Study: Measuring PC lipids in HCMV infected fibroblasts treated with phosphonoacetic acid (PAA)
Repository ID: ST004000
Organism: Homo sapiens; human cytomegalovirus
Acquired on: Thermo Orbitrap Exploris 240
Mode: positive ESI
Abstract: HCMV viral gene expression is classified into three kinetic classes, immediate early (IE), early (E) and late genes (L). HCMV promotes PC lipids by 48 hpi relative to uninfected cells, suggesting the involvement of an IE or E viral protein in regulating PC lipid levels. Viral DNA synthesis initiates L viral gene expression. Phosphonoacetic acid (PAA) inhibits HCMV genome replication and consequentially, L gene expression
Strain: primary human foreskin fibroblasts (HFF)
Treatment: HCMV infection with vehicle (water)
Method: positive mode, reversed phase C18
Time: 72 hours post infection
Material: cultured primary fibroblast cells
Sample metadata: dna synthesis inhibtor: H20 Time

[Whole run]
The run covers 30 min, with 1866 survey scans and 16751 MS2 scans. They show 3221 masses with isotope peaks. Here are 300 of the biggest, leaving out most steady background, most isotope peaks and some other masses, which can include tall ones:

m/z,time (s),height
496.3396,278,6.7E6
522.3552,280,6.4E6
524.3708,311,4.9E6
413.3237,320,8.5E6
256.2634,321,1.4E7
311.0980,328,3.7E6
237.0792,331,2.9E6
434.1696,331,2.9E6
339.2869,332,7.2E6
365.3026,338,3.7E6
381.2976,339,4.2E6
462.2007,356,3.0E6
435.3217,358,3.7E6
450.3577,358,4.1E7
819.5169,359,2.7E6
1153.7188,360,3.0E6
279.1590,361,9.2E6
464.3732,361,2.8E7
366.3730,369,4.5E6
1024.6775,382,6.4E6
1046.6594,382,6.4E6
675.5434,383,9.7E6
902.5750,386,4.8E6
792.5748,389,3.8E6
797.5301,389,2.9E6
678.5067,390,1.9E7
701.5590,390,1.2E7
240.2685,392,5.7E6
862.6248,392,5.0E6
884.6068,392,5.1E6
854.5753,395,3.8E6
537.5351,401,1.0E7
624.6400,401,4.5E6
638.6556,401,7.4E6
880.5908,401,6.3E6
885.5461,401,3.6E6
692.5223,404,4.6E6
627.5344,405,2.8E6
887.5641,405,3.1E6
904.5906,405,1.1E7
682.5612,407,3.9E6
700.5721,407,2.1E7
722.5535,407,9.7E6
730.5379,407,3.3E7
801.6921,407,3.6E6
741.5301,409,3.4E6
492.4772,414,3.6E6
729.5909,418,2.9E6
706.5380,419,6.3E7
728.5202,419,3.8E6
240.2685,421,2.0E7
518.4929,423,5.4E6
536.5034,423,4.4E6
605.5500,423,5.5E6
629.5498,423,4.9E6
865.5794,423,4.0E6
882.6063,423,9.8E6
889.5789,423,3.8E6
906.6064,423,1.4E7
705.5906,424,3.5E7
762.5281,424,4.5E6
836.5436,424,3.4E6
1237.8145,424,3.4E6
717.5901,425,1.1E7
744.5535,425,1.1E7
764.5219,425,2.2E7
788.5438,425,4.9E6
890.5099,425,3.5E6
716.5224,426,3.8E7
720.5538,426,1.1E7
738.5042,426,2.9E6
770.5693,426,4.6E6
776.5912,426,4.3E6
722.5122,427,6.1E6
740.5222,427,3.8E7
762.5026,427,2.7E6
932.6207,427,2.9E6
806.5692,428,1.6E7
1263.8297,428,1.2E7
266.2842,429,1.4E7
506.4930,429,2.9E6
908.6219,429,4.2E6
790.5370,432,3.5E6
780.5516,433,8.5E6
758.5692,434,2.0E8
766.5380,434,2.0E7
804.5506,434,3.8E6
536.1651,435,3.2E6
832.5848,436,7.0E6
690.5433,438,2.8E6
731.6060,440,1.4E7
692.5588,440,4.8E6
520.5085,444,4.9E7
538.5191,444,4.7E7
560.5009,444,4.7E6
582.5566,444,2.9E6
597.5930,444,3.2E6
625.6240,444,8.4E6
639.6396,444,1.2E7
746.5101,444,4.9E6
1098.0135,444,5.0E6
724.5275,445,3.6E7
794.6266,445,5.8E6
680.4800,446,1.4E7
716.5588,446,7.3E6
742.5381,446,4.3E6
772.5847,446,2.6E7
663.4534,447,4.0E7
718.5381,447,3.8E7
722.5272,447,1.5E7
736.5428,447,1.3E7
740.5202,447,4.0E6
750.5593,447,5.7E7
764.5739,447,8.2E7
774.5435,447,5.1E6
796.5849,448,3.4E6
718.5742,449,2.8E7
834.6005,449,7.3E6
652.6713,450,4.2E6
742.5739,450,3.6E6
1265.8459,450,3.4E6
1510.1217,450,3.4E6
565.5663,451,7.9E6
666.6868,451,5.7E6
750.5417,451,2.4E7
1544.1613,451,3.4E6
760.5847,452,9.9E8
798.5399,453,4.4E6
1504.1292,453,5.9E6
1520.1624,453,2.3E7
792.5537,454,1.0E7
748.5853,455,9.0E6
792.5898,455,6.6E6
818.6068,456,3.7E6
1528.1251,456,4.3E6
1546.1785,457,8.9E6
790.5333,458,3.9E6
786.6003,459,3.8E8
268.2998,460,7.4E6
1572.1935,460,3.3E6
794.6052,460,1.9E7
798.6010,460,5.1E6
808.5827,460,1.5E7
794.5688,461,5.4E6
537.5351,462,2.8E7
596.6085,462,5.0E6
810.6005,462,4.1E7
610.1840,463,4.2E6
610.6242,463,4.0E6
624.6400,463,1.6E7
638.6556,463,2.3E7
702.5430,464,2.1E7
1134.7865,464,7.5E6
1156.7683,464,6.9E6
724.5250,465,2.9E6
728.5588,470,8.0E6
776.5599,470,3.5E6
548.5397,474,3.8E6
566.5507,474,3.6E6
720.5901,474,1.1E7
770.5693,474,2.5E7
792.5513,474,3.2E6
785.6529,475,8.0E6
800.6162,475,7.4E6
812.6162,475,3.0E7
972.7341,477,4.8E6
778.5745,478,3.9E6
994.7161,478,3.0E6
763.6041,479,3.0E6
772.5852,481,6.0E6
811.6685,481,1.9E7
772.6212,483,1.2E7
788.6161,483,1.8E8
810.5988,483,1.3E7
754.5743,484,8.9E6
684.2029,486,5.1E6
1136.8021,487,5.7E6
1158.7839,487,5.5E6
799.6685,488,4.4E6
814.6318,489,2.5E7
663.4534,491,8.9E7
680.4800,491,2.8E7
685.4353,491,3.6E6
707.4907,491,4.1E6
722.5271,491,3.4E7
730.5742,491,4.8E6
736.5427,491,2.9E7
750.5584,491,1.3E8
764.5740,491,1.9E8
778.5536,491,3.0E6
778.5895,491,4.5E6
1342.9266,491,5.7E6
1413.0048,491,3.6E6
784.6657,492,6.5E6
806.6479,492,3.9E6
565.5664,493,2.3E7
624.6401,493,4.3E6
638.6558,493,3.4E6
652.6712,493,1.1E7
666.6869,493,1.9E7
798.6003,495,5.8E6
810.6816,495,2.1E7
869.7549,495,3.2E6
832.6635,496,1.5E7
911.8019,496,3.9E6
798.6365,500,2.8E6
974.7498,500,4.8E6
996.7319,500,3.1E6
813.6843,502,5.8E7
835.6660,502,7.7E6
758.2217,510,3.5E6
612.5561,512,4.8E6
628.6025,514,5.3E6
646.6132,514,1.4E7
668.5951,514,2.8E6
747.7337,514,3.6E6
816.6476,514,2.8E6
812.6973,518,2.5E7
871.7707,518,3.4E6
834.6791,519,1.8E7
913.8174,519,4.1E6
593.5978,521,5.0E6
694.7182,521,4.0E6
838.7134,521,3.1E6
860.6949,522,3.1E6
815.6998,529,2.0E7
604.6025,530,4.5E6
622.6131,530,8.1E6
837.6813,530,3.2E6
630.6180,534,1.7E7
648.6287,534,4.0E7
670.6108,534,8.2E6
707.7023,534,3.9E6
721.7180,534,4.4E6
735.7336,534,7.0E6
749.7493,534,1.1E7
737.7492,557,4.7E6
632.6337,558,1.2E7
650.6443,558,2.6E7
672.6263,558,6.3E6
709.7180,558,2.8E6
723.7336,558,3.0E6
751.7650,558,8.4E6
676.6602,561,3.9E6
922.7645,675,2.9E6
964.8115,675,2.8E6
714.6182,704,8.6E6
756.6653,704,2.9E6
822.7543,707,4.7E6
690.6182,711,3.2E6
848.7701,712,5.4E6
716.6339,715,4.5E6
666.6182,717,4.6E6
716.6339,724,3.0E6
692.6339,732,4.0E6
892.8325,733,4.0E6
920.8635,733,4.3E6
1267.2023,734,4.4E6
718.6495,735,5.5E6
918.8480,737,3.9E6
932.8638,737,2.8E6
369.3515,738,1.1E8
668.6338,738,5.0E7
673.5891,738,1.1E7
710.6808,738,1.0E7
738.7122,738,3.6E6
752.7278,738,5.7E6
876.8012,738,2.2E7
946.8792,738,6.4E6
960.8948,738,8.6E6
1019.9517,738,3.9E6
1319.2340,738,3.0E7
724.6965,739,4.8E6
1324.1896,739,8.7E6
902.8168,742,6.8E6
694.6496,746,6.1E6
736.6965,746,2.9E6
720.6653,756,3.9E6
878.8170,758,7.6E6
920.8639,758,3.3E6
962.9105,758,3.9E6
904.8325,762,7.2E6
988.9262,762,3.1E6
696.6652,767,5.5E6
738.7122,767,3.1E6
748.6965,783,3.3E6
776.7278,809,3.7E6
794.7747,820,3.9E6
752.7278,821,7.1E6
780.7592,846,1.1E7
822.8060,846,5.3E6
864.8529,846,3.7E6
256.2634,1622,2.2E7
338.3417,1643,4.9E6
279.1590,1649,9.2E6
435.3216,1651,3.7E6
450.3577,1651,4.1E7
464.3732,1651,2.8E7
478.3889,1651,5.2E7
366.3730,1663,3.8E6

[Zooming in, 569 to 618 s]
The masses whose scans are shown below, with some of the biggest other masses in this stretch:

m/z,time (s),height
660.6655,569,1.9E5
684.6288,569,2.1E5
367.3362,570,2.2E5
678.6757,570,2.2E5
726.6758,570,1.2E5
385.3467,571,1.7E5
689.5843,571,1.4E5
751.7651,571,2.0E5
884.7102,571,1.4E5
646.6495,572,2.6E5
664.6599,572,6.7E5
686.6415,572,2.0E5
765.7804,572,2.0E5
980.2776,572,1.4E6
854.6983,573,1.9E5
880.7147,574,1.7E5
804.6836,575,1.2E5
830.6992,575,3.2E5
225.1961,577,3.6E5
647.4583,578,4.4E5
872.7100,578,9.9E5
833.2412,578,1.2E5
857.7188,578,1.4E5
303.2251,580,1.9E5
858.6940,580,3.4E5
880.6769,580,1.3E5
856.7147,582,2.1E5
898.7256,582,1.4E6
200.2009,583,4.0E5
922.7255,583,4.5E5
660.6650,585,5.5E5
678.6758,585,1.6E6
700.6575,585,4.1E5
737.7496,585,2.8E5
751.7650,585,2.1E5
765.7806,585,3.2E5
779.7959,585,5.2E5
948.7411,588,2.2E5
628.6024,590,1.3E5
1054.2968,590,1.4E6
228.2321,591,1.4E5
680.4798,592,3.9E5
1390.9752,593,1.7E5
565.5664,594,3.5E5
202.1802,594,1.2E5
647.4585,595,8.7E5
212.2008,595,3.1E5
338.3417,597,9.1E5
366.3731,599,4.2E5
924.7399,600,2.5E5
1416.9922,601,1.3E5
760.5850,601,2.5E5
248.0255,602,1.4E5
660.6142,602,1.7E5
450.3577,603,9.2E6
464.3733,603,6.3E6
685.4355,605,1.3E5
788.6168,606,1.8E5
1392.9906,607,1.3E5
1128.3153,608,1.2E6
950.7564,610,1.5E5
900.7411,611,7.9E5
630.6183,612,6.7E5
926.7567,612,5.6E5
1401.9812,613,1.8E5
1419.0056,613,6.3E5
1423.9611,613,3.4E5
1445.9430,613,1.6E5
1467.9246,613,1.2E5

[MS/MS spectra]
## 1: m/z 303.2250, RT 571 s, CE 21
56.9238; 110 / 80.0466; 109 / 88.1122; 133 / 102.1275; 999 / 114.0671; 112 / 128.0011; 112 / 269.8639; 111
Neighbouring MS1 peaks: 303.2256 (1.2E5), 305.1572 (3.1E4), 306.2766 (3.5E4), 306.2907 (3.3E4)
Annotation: Formula: undetermined. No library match.

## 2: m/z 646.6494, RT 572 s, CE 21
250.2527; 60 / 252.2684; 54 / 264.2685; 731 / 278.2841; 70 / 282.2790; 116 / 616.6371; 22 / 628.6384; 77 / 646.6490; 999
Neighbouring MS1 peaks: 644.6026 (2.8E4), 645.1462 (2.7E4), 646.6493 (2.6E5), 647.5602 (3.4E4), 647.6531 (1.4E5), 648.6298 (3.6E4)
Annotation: Ion formula C43H84NO2+; adduct and structure open.
Assigned peaks:
- 646.6490 = C43H84NO2+ precursor
- 628.6384 = C43H82NO+
- 282.2790 = C18H36NO+
- 278.2841 = C19H36N+
- 264.2685 = C18H34N+
- 252.2684 = C17H34N+
- 250.2527 = C17H32N+

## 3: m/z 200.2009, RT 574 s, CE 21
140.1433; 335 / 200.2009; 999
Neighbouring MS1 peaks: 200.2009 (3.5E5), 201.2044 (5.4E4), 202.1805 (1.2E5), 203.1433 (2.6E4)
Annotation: Ion formula C12H26NO+; adduct and structure open.
Assigned peaks:
- 200.2009 = C12H26NO+ precursor
- 140.1433 = C9H18N+

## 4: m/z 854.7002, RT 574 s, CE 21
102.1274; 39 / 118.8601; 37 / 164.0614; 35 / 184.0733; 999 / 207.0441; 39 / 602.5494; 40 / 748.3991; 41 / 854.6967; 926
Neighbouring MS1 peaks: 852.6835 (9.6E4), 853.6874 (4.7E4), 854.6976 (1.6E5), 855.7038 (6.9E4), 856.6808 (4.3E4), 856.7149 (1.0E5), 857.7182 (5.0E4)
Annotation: ether phosphatidylcholine; PC O-42:3; C50H96NO7P; [M+H]+.
Assigned peaks:
- 854.6967 = C50H97NO7P+ precursor
- 602.5494 = C39H72NO3+
- 184.0733 = C5H15NO4P+

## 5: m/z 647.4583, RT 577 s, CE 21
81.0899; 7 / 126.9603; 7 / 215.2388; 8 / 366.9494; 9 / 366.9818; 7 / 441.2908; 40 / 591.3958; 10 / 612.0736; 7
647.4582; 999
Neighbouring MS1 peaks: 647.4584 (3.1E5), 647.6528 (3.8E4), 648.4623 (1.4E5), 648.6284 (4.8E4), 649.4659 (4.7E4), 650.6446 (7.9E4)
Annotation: Tentatively Irgafos 168, CC(C)(C)c1ccc(OP(Oc2ccc(C(C)(C)C)cc2C(C)(C)C)Oc2ccc(C(C)(C)C)cc2C(C)(C)C)c(C(C)(C)C)c1 (C42H63O3P, [M+H]+).
Candidates for C42H63O3P [M+H]+, with the chance of each:
- 69% Irgafos 168, CC(C)(C)c1ccc(OP(Oc2ccc(C(C)(C)C)cc2C(C)(C)C)Oc2ccc(C(C)(C)C)cc2C(C)(C)C)c(C(C)(C)C)c1
- 31% other
Assigned peaks:
- 647.4582 = C42H64O3P+ precursor
- 591.3958 = C38H56O3P+

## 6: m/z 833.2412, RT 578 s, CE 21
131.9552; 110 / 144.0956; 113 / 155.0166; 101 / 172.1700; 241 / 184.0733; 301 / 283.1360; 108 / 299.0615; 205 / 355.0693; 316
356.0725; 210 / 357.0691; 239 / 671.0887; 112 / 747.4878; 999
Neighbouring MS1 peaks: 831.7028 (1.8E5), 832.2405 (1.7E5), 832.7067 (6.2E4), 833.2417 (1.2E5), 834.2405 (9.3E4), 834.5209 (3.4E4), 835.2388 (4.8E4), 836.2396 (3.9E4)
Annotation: Reads as siloxane background ion. This scan alone may not settle the call.

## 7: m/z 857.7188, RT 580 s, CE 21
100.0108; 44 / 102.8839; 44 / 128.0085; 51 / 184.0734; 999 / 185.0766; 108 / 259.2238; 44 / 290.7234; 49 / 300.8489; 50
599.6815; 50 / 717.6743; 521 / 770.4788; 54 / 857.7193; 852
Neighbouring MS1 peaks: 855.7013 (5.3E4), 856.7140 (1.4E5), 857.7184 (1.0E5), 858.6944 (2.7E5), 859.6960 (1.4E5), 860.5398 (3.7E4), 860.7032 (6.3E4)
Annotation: Likely the lipid PC O-42:2 (C50H98NO7P, [M+H]+). The selected precursor is its M+1 isotope peak.

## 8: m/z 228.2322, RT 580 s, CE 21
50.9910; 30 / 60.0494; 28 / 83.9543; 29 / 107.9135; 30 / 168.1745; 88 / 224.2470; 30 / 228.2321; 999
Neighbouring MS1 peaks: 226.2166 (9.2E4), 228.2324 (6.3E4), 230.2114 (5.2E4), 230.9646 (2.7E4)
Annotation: C14H30NO+; most likely C14H29NO as [M+H]+. No structure assigned.

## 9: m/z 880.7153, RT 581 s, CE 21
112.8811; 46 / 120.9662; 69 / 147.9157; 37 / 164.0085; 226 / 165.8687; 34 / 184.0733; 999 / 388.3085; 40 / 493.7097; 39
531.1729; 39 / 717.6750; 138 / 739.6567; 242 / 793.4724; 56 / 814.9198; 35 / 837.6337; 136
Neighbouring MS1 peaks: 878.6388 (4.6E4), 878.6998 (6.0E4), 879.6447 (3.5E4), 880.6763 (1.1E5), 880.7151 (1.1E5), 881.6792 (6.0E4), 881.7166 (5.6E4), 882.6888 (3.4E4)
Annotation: A weak lead: PC O-44:4, C52H98NO7P, [M+H]+. This scan alone may not settle the call. The spectrum may be mixed.
Assigned peaks:
- 717.6750 = C47H89O4+
- 184.0733 = C5H15NO4P+

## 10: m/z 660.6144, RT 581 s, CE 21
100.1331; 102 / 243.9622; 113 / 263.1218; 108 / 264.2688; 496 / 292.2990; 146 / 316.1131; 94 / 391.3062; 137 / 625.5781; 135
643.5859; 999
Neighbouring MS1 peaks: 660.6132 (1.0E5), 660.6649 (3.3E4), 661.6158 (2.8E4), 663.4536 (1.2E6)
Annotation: Reads as inorganic or metal-containing ion.

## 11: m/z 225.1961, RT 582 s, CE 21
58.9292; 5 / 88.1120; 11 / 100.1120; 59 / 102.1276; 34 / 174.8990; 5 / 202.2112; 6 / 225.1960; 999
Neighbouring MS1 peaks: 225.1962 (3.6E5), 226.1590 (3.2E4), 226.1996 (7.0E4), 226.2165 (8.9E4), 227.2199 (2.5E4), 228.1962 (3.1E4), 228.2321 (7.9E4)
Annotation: C13H24N2O, seen as [M+H]+; assigned to Dicyclohexylurea, O=C(NC1CCCCC1)NC1CCCCC1. Class: Organic carbonic acids and derivatives.
Candidates for C13H24N2O [M+H]+, with the chance of each:
- 91% Dicyclohexylurea, O=C(NC1CCCCC1)NC1CCCCC1
- 9% other
Assigned peaks:
- 225.1960 = C13H25N2O+ precursor
- 102.1276 = C6H16N+
- 100.1120 = C6H14N+
- 88.1120 = C5H14N+

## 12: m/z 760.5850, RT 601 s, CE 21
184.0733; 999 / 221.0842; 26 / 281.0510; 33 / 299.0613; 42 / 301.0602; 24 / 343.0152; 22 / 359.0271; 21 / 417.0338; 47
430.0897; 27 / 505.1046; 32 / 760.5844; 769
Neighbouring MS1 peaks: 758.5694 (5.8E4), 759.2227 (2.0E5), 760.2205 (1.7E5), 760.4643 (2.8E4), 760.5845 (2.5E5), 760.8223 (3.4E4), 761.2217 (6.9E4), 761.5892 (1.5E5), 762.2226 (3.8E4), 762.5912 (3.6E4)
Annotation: C42H83NO8P+; most likely C42H82NO8P as [M+H]+. No structure assigned.
Assigned peaks:
- 760.5844 = C42H83NO8P+ precursor
- 184.0733 = C5H15NO4P+

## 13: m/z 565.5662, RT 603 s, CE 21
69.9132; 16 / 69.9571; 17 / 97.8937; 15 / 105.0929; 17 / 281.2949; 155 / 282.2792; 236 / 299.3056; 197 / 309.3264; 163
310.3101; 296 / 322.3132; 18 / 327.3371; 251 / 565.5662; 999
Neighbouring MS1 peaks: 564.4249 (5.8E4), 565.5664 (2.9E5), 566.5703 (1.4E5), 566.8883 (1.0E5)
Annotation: Ion formula C36H73N2O2+; adduct and structure open.
Assigned peaks:
- 565.5662 = C36H73N2O2+ precursor
- 327.3371 = C20H43N2O+
- 310.3101 = C20H40NO+
- 309.3264 = C20H41N2+
- 299.3056 = C18H39N2O+
- 282.2792 = C18H36NO+
- 281.2949 = C18H37N2+

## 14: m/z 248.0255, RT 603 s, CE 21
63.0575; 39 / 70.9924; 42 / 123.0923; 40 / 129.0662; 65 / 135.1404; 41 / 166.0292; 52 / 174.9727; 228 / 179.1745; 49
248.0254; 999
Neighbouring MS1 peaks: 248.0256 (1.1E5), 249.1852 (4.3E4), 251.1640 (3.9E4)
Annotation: Likely Thiamethoxam urea, CN1COCN(Cc2cnc(Cl)s2)C1=O or a close isomer (C8H10ClN3O2S, [M+H]+).
Candidates for C8H10ClN3O2S [M+H]+, with the chance of each:
- 30% Thiamethoxam urea, CN1COCN(Cc2cnc(Cl)s2)C1=O
- 70% other
Assigned peaks:
- 248.0254 = C8H11ClN3O2S+ precursor
- 174.9727 = C5H4ClN2OS+
- 166.0292 = C8H7ClN2+•
- 129.0662 = C5H9N2O2+
- 123.0923 = C7H11N2+

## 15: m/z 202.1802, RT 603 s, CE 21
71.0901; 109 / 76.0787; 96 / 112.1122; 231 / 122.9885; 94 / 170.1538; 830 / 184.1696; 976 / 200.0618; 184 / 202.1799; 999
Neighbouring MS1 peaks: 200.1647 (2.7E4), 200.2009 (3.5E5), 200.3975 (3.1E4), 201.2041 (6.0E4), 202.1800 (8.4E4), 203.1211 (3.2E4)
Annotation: C11H24NO2+; most likely C11H23NO2 as [M+H]+. No structure assigned.
Candidates for C11H23NO2 [M+H]+, with the chance of each:
- 11% 11-aminoundecanoicacid, NCCCCCCCCCCC(=O)O
- 89% other
Assigned peaks:
- 202.1799 = C11H24NO2+ precursor
- 184.1696 = C11H22NO+
- 170.1538 = C10H20NO+
- 112.1122 = C7H14N+

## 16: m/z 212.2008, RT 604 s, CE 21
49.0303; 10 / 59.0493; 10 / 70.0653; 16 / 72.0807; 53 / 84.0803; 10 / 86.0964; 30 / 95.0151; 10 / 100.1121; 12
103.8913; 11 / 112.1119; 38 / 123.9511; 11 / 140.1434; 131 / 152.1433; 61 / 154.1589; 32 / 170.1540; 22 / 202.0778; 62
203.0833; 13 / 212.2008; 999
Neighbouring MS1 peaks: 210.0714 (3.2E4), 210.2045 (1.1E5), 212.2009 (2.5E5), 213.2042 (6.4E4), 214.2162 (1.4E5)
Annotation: Ion formula C13H26NO+; adduct and structure open.
Assigned peaks:
- 212.2008 = C13H26NO+ precursor
- 170.1540 = C10H20NO+
- 154.1589 = C10H20N+
- 152.1433 = C10H18N+
- 140.1434 = C9H18N+
- 112.1119 = C7H14N+
- 100.1121 = C6H14N+
- 86.0964 = C5H12N+
- 84.0803 = C5H10N+
- 72.0807 = C4H10N+
- 70.0653 = C4H8N+
- 59.0493 = C3H7O+

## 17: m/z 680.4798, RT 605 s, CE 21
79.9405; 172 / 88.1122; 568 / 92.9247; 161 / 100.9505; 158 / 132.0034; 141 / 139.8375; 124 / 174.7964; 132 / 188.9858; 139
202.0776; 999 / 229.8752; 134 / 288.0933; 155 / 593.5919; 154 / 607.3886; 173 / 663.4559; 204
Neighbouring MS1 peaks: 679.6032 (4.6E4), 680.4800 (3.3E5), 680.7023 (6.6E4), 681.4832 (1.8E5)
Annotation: Ion formula C42H67NO4P+; adduct and structure open. This ion alone may not settle the call.

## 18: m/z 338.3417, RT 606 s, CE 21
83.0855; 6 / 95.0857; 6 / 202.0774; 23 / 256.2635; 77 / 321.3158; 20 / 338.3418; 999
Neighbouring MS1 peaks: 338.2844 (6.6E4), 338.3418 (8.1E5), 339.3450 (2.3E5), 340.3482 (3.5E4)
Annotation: Ion formula C22H44NO+; adduct and structure open.
Candidates for C22H43NO [M+H]+, with the chance of each:
- 26% N-cyclohexylhexadecanamide, CCCCCCCCCCCCCCCC(=O)NC1CCCCC1
- 74% other
Assigned peaks:
- 338.3418 = C22H44NO+ precursor
- 321.3158 = C22H41O+
- 256.2635 = C16H34NO+
- 95.0857 = C7H11+
- 83.0855 = C6H11+

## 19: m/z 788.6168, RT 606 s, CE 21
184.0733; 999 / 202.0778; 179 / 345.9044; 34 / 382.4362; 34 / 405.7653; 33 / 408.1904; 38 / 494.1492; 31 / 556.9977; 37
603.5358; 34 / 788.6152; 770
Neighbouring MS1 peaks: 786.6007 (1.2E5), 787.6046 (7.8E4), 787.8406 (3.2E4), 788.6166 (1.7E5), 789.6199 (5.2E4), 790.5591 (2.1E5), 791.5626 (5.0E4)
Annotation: Fragments are those of a phosphatidylcholine. Mass fits PC 36:1, C44H86NO8P, as [M+H]+. Only the total of carbons and double bonds is known.
Assigned peaks:
- 788.6152 = C44H87NO8P+ precursor
- 184.0733 = C5H15NO4P+

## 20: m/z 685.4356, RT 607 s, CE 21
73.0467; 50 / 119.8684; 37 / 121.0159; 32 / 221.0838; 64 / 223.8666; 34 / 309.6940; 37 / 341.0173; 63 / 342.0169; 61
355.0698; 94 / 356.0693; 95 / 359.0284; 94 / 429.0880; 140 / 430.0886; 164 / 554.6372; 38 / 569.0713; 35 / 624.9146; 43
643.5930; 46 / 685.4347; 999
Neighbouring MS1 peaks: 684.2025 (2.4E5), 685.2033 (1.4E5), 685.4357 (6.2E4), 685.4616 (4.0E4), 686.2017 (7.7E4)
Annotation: Reads as siloxane background ion. The spectrum may be mixed.

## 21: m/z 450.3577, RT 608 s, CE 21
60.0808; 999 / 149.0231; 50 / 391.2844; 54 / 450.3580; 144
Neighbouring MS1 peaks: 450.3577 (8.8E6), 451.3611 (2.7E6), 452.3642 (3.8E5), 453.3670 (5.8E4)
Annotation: Ion formula C27H48NO4+; adduct and structure open.
Assigned peaks:
- 450.3580 = C27H48NO4+ precursor
- 391.2844 = C24H39O4+
- 149.0231 = C8H5O3+
- 60.0808 = C3H10N+

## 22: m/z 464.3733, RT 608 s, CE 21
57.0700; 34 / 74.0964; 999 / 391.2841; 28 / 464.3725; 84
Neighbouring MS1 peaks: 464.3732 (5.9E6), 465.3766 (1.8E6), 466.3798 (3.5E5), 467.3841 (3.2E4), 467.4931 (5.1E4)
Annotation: Tentative composition C28H50NO4+.
Assigned peaks:
- 464.3725 = C28H50NO4+ precursor
- 74.0964 = C4H12N+

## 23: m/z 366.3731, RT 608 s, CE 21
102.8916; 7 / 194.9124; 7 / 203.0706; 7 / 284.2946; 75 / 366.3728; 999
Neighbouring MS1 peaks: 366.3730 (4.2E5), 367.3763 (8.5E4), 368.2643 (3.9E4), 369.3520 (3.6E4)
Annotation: Ion formula C24H48NO+; adduct and structure open.
Assigned peaks:
- 366.3728 = C24H48NO+ precursor
- 284.2946 = C18H38NO+

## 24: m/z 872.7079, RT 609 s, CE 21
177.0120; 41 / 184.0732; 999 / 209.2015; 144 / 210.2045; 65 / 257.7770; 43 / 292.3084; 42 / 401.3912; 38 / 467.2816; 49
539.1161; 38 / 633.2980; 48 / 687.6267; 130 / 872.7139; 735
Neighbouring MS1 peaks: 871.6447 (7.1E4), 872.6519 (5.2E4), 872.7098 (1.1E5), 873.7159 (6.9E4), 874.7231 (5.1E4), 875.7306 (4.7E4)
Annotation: [M+H]+ of PC 42:1, C50H98NO8P (rule-based lipid annotation). Sum composition; the individual chains are not resolved.
Assigned peaks:
- 872.7139 = C50H99NO8P+ precursor
- 687.6267 = C45H83O4+
- 184.0732 = C5H15NO4P+

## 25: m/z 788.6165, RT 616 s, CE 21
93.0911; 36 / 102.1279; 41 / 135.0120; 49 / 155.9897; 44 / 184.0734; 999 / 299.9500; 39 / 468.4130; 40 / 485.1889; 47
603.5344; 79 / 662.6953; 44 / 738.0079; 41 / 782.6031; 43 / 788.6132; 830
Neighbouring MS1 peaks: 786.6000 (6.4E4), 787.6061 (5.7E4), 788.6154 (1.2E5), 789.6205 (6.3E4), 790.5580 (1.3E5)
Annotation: Level 3: PC 36:1 | C44H86NO8P | [M+H]+.
Assigned peaks:
- 788.6132 = C44H87NO8P+ precursor
- 603.5344 = C39H71O4+
- 184.0734 = C5H15NO4P+
- 102.1279 = C6H16N+

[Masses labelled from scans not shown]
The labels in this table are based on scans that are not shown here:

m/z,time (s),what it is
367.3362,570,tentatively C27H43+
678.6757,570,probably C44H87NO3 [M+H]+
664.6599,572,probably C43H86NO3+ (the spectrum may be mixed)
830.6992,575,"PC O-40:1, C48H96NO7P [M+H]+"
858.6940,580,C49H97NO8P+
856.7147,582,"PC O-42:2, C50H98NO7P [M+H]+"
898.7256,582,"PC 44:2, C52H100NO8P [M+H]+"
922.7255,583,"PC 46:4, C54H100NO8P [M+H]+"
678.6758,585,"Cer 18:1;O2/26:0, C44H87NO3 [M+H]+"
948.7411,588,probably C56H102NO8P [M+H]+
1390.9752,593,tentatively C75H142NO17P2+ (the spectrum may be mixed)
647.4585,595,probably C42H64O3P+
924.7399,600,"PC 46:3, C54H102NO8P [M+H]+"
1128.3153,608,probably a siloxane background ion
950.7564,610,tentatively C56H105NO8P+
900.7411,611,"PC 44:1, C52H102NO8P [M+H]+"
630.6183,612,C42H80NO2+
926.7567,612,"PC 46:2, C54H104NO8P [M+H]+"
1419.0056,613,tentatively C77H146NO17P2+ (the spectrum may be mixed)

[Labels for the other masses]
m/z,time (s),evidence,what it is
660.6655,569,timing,probably [M+H-H2O]+ of the molecule that gives 678.6757 (C44H87NO3)
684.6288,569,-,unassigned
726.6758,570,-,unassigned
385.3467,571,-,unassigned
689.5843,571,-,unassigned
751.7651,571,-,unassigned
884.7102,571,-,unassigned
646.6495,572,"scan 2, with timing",probably [M+H-H2O]+ of the molecule that gives 664.6599 (C43H85NO3)
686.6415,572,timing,probably [M+Na]+ of the molecule that gives 664.6599 (C43H85NO3)
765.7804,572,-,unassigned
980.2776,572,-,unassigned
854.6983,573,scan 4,"PC O-42:3, C50H96NO7P [M+H]+"
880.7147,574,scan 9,"tentatively PC O-44:4, C52H98NO7P [M+H]+ (the spectrum may be mixed)"
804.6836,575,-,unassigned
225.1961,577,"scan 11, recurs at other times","Dicyclohexylurea, C13H24N2O [M+H]+, usually a lab contaminant (perhaps background, or a peak's tail)"
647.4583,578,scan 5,"tentatively Irgafos 168, C42H63O3P [M+H]+, usually a lab contaminant"
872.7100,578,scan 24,"PC 42:1, C50H98NO8P [M+H]+"
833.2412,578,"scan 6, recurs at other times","probably a siloxane background ion (perhaps background, or a peak's tail)"
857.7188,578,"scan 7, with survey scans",probably an isotope peak of 856.7147
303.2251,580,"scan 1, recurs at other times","unassigned (perhaps background, or a peak's tail)"
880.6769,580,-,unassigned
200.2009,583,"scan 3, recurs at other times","C12H26NO+ (perhaps background, or a peak's tail)"
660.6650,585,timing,probably [M+H-H2O]+ of the molecule that gives 678.6758 (Cer 18:1;O2/26:0)
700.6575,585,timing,probably [M+Na]+ of the molecule that gives 678.6758 (Cer 18:1;O2/26:0)
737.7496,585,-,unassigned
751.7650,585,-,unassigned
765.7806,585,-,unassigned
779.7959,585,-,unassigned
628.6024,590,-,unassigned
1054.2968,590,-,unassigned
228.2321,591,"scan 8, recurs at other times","probably C14H29NO [M+H]+ (perhaps background, or a peak's tail)"
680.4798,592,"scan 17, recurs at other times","probably C42H67NO4P+ (perhaps background, or a peak's tail)"
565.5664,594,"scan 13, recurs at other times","C36H73N2O2+ (perhaps background, or a peak's tail)"
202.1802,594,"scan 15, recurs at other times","probably C11H23NO2 [M+H]+ (perhaps background, or a peak's tail)"
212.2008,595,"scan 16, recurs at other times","C13H26NO+ (perhaps background, or a peak's tail)"
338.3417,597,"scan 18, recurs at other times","C22H44NO+ (perhaps background, or a peak's tail)"
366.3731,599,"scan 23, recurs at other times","C24H48NO+ (perhaps background, or a peak's tail)"
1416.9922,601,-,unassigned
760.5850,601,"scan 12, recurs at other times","probably C42H82NO8P [M+H]+ (perhaps background, or a peak's tail)"
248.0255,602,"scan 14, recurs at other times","likely Thiamethoxam urea or an isomer, C8H10ClN3O2S [M+H]+ (perhaps background, or a peak's tail)"
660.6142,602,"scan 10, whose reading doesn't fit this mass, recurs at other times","unassigned (perhaps background, or a peak's tail)"
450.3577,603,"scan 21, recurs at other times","C27H48NO4+ (perhaps background, or a peak's tail)"
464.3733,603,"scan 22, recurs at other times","tentatively C28H50NO4+ (perhaps background, or a peak's tail)"
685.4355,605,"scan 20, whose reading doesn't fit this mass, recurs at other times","unassigned (perhaps background, or a peak's tail)"
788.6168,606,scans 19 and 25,"PC 36:1, C44H86NO8P [M+H]+"
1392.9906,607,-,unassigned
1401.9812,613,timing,probably [M+H]+ of the molecule that gives 1419.0056 (tentatively C77H142O17P2)
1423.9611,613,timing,probably [M+Na]+ of the molecule that gives 1419.0056 (tentatively C77H142O17P2)
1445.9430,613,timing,probably [M+2Na-H]+ of the molecule that gives 1419.0056 (tentatively C77H142O17P2)
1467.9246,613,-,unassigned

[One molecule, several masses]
- At 570 s, 2 masses probably come from one molecule, C44H87NO3: 678.6757 [M+H]+ and 660.6655 [M+H-H2O]+.
- At 572 s, 3 masses probably come from one molecule, C43H85NO3: 664.6599 [M+H]+, 686.6415 [M+Na]+ and 646.6495 [M+H-H2O]+.
- At 585 s, 3 masses probably come from one molecule, Cer 18:1;O2/26:0 (C44H87NO3): 678.6758 [M+H]+, 700.6575 [M+Na]+ and 660.6650 [M+H-H2O]+.
- At 613 s, 4 masses probably come from one molecule, C77H142O17P2: 1419.0056 [M+NH4]+, 1401.9812 [M+H]+, 1423.9611 [M+Na]+ and 1445.9430 [M+2Na-H]+.